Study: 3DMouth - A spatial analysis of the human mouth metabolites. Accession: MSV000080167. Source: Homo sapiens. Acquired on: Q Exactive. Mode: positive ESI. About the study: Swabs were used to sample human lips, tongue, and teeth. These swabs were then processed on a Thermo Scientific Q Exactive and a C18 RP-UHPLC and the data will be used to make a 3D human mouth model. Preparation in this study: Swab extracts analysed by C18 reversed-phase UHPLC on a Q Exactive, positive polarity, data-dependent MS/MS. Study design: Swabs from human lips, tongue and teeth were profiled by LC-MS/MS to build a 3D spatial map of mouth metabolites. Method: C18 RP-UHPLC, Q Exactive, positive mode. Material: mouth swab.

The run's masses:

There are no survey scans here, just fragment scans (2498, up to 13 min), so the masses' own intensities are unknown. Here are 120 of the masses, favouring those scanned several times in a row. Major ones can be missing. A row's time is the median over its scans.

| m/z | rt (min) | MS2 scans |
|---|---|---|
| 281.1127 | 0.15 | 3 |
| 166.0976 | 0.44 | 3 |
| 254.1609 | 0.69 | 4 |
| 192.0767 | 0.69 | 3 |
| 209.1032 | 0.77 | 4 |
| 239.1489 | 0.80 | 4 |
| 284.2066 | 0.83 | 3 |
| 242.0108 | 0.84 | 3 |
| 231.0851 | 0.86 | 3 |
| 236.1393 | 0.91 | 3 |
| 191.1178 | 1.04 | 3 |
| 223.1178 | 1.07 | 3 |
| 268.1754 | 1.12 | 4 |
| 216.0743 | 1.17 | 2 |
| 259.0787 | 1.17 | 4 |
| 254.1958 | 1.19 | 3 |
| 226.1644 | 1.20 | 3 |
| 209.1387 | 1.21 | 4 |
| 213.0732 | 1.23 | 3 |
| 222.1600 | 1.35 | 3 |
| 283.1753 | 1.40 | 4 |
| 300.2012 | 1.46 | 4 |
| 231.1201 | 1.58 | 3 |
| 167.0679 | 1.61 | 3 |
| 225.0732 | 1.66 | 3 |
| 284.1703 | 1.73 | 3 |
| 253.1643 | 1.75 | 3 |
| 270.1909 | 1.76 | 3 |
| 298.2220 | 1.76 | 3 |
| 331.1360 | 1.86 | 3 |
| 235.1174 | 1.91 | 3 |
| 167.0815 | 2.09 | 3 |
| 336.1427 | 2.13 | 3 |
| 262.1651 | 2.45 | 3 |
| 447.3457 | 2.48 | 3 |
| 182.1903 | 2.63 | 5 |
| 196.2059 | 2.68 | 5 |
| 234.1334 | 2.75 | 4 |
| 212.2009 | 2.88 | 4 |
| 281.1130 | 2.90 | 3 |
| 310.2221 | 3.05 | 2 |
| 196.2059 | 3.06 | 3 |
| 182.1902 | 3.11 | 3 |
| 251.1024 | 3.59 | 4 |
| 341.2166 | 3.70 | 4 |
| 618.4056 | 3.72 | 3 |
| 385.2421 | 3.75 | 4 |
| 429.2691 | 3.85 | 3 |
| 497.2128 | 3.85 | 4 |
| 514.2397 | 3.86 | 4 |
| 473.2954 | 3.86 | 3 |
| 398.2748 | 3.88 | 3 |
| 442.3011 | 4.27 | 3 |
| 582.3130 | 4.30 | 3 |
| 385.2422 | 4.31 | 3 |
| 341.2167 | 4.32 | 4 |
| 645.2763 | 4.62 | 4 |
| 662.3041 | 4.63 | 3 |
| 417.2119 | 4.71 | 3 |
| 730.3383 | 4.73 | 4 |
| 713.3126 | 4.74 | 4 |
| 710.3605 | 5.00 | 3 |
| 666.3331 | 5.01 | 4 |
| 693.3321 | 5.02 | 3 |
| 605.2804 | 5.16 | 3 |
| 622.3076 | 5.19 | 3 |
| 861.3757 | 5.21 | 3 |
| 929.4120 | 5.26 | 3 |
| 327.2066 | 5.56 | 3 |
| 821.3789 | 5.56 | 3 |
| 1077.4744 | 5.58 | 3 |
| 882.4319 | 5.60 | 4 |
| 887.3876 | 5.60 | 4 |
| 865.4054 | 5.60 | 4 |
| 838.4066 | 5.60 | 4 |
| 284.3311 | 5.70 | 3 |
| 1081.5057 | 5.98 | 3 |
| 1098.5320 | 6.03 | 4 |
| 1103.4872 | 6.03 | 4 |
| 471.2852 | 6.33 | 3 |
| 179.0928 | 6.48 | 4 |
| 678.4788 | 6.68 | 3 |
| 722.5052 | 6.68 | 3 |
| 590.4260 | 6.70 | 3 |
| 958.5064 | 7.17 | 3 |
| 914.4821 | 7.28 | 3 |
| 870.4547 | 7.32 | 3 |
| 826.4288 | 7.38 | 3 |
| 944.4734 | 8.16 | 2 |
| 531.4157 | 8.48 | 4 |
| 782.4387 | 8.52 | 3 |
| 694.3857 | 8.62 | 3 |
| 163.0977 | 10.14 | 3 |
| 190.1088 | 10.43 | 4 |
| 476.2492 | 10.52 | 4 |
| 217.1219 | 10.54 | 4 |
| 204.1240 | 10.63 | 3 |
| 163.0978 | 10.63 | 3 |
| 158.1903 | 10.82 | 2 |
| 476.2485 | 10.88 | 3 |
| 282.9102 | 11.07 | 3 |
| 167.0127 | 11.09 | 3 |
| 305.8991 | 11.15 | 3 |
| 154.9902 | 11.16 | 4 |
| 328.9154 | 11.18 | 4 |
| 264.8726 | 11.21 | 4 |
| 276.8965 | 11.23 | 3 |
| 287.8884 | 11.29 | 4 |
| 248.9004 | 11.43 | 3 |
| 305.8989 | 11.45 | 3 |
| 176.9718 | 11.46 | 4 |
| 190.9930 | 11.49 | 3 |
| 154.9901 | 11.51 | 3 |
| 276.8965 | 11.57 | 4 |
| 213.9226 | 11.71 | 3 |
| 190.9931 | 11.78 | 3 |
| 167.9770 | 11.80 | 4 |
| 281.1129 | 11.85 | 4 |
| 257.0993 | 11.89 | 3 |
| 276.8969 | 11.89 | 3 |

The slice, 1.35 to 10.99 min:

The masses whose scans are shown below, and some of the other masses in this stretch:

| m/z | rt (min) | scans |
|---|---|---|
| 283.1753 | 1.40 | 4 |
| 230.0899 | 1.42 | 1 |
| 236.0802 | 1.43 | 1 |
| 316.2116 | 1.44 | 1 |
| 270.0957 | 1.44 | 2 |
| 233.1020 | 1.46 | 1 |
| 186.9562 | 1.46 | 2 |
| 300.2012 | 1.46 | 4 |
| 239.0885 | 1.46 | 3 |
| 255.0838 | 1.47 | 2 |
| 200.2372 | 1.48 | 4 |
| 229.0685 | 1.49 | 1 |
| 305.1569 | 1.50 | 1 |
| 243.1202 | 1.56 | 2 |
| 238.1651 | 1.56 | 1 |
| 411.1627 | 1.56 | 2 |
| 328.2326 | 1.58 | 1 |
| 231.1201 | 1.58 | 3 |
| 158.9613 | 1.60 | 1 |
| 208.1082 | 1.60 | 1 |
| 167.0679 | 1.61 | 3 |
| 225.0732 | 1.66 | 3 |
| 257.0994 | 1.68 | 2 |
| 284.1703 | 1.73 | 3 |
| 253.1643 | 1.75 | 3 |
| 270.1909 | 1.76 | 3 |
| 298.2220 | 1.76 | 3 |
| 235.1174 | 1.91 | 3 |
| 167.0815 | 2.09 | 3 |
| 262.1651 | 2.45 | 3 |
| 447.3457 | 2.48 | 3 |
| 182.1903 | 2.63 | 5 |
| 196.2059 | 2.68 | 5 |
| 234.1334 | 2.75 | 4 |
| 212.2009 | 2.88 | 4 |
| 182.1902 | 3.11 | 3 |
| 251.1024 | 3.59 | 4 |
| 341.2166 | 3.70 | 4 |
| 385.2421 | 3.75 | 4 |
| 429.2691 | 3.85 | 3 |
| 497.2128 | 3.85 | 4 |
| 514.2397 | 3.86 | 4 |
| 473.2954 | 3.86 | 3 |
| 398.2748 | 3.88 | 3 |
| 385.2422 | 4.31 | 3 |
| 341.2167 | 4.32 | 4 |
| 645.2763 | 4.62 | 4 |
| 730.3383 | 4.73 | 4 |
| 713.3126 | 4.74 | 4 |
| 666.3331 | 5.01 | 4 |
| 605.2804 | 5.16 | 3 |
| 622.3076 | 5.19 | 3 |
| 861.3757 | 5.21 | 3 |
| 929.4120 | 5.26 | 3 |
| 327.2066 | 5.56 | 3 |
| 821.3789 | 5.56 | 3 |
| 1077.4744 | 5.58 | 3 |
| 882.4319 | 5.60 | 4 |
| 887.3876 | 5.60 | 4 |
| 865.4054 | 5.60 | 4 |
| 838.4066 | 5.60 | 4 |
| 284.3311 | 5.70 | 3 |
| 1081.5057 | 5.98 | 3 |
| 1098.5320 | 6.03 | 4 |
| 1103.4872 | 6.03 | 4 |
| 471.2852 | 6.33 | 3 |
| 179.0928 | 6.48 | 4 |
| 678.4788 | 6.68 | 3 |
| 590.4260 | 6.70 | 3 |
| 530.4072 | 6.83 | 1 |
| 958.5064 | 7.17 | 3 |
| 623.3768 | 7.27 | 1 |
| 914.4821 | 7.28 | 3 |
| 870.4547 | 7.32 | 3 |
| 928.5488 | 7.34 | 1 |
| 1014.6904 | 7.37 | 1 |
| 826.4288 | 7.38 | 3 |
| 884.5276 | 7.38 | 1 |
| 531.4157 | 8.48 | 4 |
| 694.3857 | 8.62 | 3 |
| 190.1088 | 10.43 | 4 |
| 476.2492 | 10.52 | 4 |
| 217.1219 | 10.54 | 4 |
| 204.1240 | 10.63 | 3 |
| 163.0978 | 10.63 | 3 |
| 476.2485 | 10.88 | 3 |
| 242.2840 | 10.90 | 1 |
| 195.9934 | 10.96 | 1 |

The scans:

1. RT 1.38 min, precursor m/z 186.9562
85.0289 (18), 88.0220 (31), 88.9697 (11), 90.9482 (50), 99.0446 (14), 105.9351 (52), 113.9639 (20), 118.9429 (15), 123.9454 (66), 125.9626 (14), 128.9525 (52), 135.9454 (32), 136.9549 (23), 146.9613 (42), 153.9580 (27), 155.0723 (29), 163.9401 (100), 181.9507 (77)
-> Likely inorganic or metal-containing ion. (p = 0.80)

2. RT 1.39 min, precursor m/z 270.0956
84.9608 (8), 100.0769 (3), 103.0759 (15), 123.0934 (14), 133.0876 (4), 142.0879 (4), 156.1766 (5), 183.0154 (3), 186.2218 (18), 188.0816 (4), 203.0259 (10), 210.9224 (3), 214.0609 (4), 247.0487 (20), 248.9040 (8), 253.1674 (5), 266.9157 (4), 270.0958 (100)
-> Fragments with one fitting formula: 142.0879 C7H12NO2+, 123.0934 C7H11N2+.

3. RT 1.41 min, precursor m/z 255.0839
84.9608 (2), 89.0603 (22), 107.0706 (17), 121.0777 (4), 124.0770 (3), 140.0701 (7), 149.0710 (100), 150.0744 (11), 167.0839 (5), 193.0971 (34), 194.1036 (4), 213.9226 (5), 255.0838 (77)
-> Tentative composition C10H16NaO6+. This ion alone may not settle the call. Much of the strong signal is not assigned to this ion.

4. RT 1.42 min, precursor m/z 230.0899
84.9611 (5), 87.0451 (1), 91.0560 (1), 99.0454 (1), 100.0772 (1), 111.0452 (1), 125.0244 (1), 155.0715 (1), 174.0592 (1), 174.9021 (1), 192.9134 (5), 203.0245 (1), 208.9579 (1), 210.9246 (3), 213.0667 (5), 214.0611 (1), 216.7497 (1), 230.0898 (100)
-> Composition C10H13N3NaO2+; not identified further. This ion alone may not settle the call.

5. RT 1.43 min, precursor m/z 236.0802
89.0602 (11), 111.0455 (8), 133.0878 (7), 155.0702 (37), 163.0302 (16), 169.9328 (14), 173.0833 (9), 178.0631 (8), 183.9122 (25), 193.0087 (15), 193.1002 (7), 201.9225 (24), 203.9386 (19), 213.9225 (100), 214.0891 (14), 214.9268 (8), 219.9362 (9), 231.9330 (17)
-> Fragments with one fitting formula: 89.0602 C4H9O2+.

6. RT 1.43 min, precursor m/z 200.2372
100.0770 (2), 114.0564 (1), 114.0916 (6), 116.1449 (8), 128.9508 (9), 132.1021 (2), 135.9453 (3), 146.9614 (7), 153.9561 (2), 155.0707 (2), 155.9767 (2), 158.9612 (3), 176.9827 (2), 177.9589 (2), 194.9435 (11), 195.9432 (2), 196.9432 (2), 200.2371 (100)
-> Tentative composition C13H30N+. This scan alone may not settle the call.

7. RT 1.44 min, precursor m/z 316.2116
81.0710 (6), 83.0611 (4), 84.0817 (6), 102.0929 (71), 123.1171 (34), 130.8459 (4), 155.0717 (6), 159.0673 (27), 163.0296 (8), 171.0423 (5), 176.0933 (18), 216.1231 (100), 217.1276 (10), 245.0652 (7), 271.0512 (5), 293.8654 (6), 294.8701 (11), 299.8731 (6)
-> Ranked ion formulas (unconfirmed): C16H30NO5+ 0.59. The first would be C16H29NO5 as [M+H]+. Under C16H30NO5+: assigned product ions: 216.1231 C10H18NO4+, 176.0933 C7H14NO4+, 159.0673 C7H11O4+, 123.1171 C9H15+, 102.0929 C5H12NO+, 84.0817 C5H10N+, 81.0710 C6H9+.

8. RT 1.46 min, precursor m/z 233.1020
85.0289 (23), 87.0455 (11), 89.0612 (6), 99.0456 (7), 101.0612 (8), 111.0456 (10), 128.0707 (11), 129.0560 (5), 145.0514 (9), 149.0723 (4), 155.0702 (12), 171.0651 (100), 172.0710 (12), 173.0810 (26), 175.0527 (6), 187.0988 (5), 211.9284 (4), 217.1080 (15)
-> Tentative composition C10H17O6+. (p = 0.77).
Fragment ions:
85.0289 C4H5O2+
87.0455 C4H7O2+
89.0612 C4H9O2+
99.0456 C5H7O2+
101.0612 C5H9O2+
111.0456 C6H7O2+
129.0560 C6H9O3+
145.0514 C6H9O4+ (loss of C4H8O2)
171.0651 C8H11O4+ (loss of C2H6O2)
173.0810 C8H13O4+ (loss of C2H4O2)
187.0988 C9H15O4+ (loss of CH2O2)

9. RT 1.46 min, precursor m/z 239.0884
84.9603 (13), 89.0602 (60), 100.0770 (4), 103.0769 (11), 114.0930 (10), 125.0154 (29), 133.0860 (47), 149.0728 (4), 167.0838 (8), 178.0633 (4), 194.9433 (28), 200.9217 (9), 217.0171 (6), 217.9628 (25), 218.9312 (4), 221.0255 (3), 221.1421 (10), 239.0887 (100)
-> Tentative composition C10H16NaO5+. This ion alone may not settle the call.

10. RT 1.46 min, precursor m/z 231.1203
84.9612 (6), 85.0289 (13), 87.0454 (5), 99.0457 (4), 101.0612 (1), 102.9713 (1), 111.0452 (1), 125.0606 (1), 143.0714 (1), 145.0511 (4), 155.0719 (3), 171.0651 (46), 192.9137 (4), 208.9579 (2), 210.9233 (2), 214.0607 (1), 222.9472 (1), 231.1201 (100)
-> Ion C9H20NaO5+, likely [M+Na]+ of C9H20O5; structure open.

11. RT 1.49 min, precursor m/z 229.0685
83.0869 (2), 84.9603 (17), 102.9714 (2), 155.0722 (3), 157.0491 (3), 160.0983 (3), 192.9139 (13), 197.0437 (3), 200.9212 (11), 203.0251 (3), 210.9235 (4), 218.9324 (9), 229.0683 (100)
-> Neutral losses: CH4O to 197.0437.

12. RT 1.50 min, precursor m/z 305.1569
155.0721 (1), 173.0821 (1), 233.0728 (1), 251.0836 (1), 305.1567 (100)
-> Tentative composition C12H26NaO7+. This scan alone may not settle the call.

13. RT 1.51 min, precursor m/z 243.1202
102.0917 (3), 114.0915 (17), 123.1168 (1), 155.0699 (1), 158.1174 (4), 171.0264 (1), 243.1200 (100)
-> Composition C10H20NaO5+; not identified further. This ion alone may not settle the call.

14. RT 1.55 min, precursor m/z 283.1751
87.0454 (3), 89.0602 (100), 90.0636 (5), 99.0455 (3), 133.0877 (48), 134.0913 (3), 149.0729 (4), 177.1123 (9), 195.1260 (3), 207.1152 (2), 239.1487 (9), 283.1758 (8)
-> Hexaethylene glycol, C12H26O7, [M+H]+, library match (level 2). SMILES OCCOCCOCCOCCOCCOCCO.
Fragment ions:
87.0454 C4H7O2+
89.0602 C4H9O2+ from *CCOCCO
177.1123 C8H17O4+ from *CCOCCOCCOCCO
239.1487 C10H23O6+ (loss of C2H4O)
283.1758 precursor

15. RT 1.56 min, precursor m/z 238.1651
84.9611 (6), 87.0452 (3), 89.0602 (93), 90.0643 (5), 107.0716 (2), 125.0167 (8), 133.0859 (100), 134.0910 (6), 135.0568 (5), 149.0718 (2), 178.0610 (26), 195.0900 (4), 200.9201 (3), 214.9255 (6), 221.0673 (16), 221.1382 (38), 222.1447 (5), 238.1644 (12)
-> [M+NH4]+ of C10H20O5; best candidate, uncertain: 15-Crown-5, C1COCCOCCOCCOCCO1. (p = 0.59). Class: Organooxygen compounds.
Fragment ions:
89.0602 C4H9O2+
221.1382 C10H21O5+ (loss of NH3)
238.1644 precursor
Candidates, with the chance of each:
15-Crown-5, C1COCCOCCOCCOCCO1 as [M+NH4]+ (59%)
2-[2-[2-[2-(2-aminoethoxy)ethoxy]ethoxy]ethoxy]ethanol, NCCOCCOCCOCCOCCO as [M+H]+ (5%)
none of these (36%)

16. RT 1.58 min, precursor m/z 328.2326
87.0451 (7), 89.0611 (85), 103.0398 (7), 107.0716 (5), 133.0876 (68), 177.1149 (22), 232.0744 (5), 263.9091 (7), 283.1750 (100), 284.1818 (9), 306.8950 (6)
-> Tentative composition C14H34NO7+. (p = 0.90). Class: Organooxygen compounds.
Fragment ions:
87.0451 C4H7O2+
89.0611 C4H9O2+
103.0398 C4H7O3+
107.0716 C4H11O3+
283.1750 C12H27O7+ (loss of C2H7N)

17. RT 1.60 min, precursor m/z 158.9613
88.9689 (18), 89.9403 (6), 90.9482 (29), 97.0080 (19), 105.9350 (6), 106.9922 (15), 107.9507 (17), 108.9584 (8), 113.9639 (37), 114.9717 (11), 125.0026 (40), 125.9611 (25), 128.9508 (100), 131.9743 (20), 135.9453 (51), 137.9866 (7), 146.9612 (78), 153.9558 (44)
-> Likely salt cluster ion. (p = 0.80)

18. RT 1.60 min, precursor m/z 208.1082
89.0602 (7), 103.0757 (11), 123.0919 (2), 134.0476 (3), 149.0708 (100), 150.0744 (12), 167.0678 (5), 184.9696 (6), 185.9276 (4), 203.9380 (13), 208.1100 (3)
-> Ion C10H14N3O2+, likely [M+H]+ of C10H13N3O2; structure open. (p = 0.73).
Fragment ions:
103.0757 C5H11O2+
149.0708 C8H9N2O+ (loss of C2H5NO)
208.1100 precursor

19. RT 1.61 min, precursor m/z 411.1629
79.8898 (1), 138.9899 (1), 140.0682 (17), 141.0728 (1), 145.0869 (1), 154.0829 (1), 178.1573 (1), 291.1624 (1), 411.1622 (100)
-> Composition C18H28NaO9+; not identified further. This ion alone may not settle the call.

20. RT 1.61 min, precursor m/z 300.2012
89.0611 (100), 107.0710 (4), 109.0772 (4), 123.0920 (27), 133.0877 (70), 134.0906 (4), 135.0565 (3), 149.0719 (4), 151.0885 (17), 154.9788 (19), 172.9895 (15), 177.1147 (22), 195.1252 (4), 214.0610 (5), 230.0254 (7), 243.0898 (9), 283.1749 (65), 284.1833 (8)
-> Appears at about the same time as scan 14, and the two masses fit one molecule, C12H26O7, as [M+H]+ there and [M+NH4]+ here. [M+NH4]+ of C12H26O7, probably Hexaethylene glycol, OCCOCCOCCOCCOCCOCCO. (p = 0.80).
Fragment ions:
89.0611 C4H9O2+ from *CCOCCO
283.1749 C12H27O7+ (loss of NH3)
Candidates for C12H26O7 [M+NH4]+, with the chance of each:
Hexaethylene glycol, OCCOCCOCCOCCOCCOCCO (80%)
none of these (20%)

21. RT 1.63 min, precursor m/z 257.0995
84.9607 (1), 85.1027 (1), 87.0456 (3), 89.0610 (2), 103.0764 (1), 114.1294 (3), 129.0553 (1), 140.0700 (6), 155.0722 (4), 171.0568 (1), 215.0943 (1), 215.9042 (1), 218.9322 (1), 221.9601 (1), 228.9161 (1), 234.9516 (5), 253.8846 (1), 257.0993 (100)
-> Tentative composition C10H18NaO6+. This ion alone may not settle the call.

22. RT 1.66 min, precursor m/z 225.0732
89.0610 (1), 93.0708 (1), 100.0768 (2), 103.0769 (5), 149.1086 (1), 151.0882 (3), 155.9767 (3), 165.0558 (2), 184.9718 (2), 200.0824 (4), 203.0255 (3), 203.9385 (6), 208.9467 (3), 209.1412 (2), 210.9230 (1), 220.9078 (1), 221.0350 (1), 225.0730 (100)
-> Tentative composition C9H14NaO5+. This ion alone may not settle the call.

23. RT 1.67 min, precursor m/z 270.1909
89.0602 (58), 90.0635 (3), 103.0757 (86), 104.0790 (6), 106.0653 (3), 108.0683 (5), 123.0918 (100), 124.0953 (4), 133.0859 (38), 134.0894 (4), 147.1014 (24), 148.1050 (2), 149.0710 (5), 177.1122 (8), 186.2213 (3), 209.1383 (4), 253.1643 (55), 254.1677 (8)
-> Composition C11H28NO6+; not identified further. (p = 1.00). Class: Organooxygen compounds.
Fragment ions:
89.0602 C4H9O2+
103.0757 C5H11O2+
147.1014 C7H15O3+
177.1122 C8H17O4+
253.1643 C11H25O6+ (loss of NH3)

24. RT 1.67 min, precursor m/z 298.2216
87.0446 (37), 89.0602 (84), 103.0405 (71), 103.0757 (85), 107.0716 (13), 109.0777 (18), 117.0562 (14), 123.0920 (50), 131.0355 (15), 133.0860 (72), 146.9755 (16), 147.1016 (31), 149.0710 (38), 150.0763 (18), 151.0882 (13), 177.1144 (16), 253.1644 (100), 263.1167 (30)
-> Tentative composition C13H32NO6+. (p = 0.57).
Fragment ions:
87.0446 C4H7O2+
89.0602 C4H9O2+
103.0405 C4H7O3+
103.0757 C5H11O2+
107.0716 C4H11O3+
117.0562 C5H9O3+
131.0355 C5H7O4+
147.1016 C7H15O3+
253.1644 C11H25O6+ (loss of C2H7N)

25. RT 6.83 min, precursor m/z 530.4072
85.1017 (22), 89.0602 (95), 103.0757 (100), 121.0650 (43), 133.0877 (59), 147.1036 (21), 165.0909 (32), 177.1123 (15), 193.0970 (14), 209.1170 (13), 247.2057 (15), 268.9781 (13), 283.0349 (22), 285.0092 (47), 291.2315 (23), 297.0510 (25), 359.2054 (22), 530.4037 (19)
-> Fragments with one fitting formula: 89.0602 C4H9O2+, 85.1017 C6H13+. Often a marker: 89.0602 (polyethylene glycol unit); isomers are possible.

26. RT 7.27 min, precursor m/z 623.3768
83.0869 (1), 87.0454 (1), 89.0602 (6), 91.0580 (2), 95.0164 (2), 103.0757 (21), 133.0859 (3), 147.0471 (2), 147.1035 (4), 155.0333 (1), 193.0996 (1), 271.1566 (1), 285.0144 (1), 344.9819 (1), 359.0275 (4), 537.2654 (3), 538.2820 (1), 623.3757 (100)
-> Ion C32H56NaO10+, likely [M+Na]+ of C32H56O10; structure open. This ion alone may not settle the call. (p = 0.72).
Fragment ions:
83.0869 C6H11+
87.0454 C4H7O2+
89.0602 C4H9O2+
103.0757 C5H11O2+
147.1035 C7H15O3+
271.1566 C14H23O5+
537.2654 C26H42NaO10+ (loss of C6H14)
623.3757 precursor

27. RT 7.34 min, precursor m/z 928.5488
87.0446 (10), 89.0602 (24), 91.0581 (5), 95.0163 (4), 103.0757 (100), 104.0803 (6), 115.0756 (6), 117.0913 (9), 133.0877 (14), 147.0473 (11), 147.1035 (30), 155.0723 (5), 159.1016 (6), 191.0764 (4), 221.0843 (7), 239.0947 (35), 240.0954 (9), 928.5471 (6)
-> Fragments with one fitting formula: 89.0602 C4H9O2+, 87.0446 C4H7O2+. Often a marker: 89.0602 (polyethylene glycol unit); isomers are possible.

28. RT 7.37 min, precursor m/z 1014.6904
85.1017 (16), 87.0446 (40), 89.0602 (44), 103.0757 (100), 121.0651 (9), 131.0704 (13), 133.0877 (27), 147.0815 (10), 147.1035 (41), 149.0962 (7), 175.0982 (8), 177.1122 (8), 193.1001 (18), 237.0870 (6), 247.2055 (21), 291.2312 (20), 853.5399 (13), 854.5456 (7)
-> Fragments with one fitting formula: 89.0602 C4H9O2+, 87.0446 C4H7O2+, 85.1017 C6H13+. Often a marker: 89.0602 (polyethylene glycol unit); isomers are possible.

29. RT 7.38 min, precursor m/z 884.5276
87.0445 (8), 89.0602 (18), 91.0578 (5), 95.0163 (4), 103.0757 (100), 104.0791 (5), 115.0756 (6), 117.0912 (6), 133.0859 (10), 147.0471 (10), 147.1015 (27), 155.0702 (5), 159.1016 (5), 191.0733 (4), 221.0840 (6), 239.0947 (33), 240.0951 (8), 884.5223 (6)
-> Fragments with one fitting formula: 89.0602 C4H9O2+, 87.0445 C4H7O2+. Often a marker: 89.0602 (polyethylene glycol unit); isomers are possible.

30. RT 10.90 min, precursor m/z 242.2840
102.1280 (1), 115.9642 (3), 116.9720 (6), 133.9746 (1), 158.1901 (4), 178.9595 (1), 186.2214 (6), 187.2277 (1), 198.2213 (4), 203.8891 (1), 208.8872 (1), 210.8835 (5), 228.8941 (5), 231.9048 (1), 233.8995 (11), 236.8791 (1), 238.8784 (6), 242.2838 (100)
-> Tentative composition C16H36N+.

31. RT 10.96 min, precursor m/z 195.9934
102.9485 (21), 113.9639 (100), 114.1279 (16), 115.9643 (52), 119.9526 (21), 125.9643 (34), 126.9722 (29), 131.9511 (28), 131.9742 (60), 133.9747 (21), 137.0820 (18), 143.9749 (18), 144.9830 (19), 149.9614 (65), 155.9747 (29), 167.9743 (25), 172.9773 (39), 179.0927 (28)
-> Likely inorganic or metal-containing ion. (p = 0.80)

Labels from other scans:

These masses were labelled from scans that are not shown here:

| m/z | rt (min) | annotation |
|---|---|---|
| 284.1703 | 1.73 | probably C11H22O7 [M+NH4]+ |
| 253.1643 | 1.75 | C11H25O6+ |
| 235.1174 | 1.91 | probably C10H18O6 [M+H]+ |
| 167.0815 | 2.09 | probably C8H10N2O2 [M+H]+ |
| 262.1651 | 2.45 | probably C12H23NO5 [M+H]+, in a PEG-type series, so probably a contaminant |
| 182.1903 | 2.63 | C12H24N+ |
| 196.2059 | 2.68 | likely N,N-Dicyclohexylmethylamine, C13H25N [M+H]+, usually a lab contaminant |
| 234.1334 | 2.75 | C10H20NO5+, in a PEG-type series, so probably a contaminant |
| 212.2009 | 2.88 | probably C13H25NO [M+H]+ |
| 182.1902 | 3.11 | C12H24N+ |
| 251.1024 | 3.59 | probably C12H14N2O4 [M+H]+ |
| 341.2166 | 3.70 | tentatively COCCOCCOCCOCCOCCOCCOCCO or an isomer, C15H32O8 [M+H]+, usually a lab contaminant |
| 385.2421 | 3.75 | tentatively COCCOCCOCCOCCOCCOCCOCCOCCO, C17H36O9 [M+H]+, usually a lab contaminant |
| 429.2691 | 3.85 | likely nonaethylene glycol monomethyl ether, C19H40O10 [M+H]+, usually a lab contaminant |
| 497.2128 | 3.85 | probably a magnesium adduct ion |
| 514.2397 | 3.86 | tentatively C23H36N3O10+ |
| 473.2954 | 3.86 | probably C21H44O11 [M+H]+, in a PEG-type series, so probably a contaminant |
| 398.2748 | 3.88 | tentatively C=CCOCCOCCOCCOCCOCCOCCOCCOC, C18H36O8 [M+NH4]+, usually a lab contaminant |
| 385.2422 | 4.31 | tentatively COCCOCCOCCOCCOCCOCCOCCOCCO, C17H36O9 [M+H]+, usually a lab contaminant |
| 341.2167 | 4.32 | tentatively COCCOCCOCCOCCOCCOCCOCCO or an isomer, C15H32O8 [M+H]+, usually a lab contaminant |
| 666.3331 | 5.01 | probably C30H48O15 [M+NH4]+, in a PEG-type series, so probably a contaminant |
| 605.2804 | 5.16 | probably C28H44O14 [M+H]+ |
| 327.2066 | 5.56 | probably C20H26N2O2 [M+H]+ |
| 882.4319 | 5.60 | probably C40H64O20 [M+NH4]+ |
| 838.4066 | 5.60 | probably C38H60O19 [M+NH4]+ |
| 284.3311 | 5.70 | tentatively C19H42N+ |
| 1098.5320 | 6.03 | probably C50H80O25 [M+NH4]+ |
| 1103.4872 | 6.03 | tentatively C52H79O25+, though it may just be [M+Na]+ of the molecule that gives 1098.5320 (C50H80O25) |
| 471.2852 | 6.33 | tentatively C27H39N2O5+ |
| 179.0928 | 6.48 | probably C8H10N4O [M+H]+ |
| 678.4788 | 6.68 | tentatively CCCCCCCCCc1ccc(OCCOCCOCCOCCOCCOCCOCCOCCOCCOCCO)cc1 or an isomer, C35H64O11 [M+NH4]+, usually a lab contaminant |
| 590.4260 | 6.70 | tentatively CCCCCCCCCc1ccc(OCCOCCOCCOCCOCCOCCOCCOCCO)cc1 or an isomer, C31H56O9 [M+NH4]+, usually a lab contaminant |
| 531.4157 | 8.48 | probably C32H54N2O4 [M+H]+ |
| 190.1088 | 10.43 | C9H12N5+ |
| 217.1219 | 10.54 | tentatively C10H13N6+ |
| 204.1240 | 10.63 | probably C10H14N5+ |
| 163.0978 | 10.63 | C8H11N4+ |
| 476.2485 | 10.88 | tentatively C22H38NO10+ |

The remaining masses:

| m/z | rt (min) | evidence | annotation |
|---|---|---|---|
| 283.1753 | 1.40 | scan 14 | putatively Hexaethylene glycol, C12H26O7 [M+H]+, usually a lab contaminant |
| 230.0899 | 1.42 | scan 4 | probably C10H13N3NaO2+ |
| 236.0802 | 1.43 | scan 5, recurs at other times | not assigned (perhaps background, or a peak's tail) |
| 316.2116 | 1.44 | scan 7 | not assigned |
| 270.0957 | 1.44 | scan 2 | not assigned |
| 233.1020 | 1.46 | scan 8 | tentatively C10H17O6+ |
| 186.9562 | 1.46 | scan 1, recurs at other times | probably an inorganic or metal-containing ion (perhaps background, or a peak's tail) |
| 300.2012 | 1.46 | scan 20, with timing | probably [M+NH4]+ of the molecule that gives 283.1753 (putatively Hexaethylene glycol), usually a lab contaminant |
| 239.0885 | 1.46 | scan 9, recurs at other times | tentatively C10H16NaO5+ (perhaps background, or a peak's tail) |
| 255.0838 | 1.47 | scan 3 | tentatively C10H16NaO6+ (the spectrum may be mixed) |
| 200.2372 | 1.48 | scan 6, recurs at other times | tentatively C13H30N+ (perhaps background, or a peak's tail) |
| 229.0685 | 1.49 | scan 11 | not assigned |
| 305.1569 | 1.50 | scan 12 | tentatively C12H26NaO7+ |
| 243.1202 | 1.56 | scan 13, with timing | probably [M+Na]+ of the molecule that gives 238.1651 (tentatively 15-Crown-5), usually a lab contaminant |
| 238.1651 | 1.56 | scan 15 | tentatively 15-Crown-5, C10H20O5 [M+NH4]+, usually a lab contaminant |
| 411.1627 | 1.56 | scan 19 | probably C18H28NaO9+ |
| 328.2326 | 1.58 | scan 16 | tentatively C14H34NO7+ |
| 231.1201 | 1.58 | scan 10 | probably C9H20O5 [M+Na]+ |
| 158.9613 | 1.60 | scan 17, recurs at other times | probably a salt cluster ion (perhaps background, or a peak's tail) |
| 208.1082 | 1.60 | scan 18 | probably C10H13N3O2 [M+H]+ |
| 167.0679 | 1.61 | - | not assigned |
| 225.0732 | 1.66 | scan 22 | tentatively C9H14NaO5+ |
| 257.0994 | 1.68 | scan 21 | tentatively C10H18NaO6+ |
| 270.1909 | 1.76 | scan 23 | C11H28NO6+, in a PEG-type series, so probably a contaminant |
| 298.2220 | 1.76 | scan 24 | tentatively C13H32NO6+, in a PEG-type series, so probably a contaminant |
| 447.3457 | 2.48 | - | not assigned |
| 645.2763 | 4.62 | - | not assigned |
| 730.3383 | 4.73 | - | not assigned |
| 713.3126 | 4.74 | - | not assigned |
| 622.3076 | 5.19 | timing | probably [M+NH4]+ of the molecule that gives 605.2804 (C28H44O14) |
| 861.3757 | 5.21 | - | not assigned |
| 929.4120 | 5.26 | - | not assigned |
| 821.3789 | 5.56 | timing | probably [M+H]+ of the molecule that gives 838.4066 (C38H60O19) |
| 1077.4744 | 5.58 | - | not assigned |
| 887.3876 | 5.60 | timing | probably [M+Na]+ of the molecule that gives 882.4319 (C40H64O20) |
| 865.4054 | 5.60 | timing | probably [M+H]+ of the molecule that gives 882.4319 (C40H64O20) |
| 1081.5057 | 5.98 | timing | probably [M+H]+ of the molecule that gives 1098.5320 (C50H80O25) |
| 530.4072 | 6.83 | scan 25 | not assigned |
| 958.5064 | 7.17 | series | likely an ethoxylated polymer, in a series with steps of C2H4O |
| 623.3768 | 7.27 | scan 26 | probably C32H56O10 [M+Na]+ |
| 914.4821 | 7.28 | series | likely an ethoxylated polymer, in a series with steps of C2H4O |
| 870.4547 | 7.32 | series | likely an ethoxylated polymer, in a series with steps of C2H4O |
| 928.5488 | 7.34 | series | likely an ethoxylated polymer, in a series with steps of C2H4O |
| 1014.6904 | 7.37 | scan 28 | not assigned |
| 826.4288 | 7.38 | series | likely an ethoxylated polymer, in a series with steps of C2H4O |
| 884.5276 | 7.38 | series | likely an ethoxylated polymer, in a series with steps of C2H4O |
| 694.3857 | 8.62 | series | likely an ethoxylated polymer, in a series with steps of C2H4O |
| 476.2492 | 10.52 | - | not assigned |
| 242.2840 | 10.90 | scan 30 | tentatively C16H36N+ |
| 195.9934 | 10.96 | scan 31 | probably an inorganic or metal-containing ion |

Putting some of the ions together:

- At 1.40 min, 2 masses probably come from one molecule, putatively Hexaethylene glycol (C12H26O7), usually a lab contaminant: 283.1753 [M+H]+ and 300.2012 [M+NH4]+.
- At 1.56 min, 2 masses probably come from one molecule, tentatively 15-Crown-5 (C10H20O5), usually a lab contaminant: 238.1651 [M+NH4]+ and 243.1202 [M+Na]+.
- At 5.16 min, 2 masses probably come from one molecule, C28H44O14: 605.2804 [M+H]+ and 622.3076 [M+NH4]+.
- At 5.60 min, 3 masses probably come from one molecule, C40H64O20: 882.4319 [M+NH4]+, 865.4054 [M+H]+ and 887.3876 [M+Na]+.
- At 5.60 min, 2 masses probably come from one molecule, C38H60O19: 838.4066 [M+NH4]+ and 821.3789 [M+H]+.
- At 6.03 min, 2 masses probably come from one molecule, C50H80O25: 1098.5320 [M+NH4]+ and 1081.5057 [M+H]+.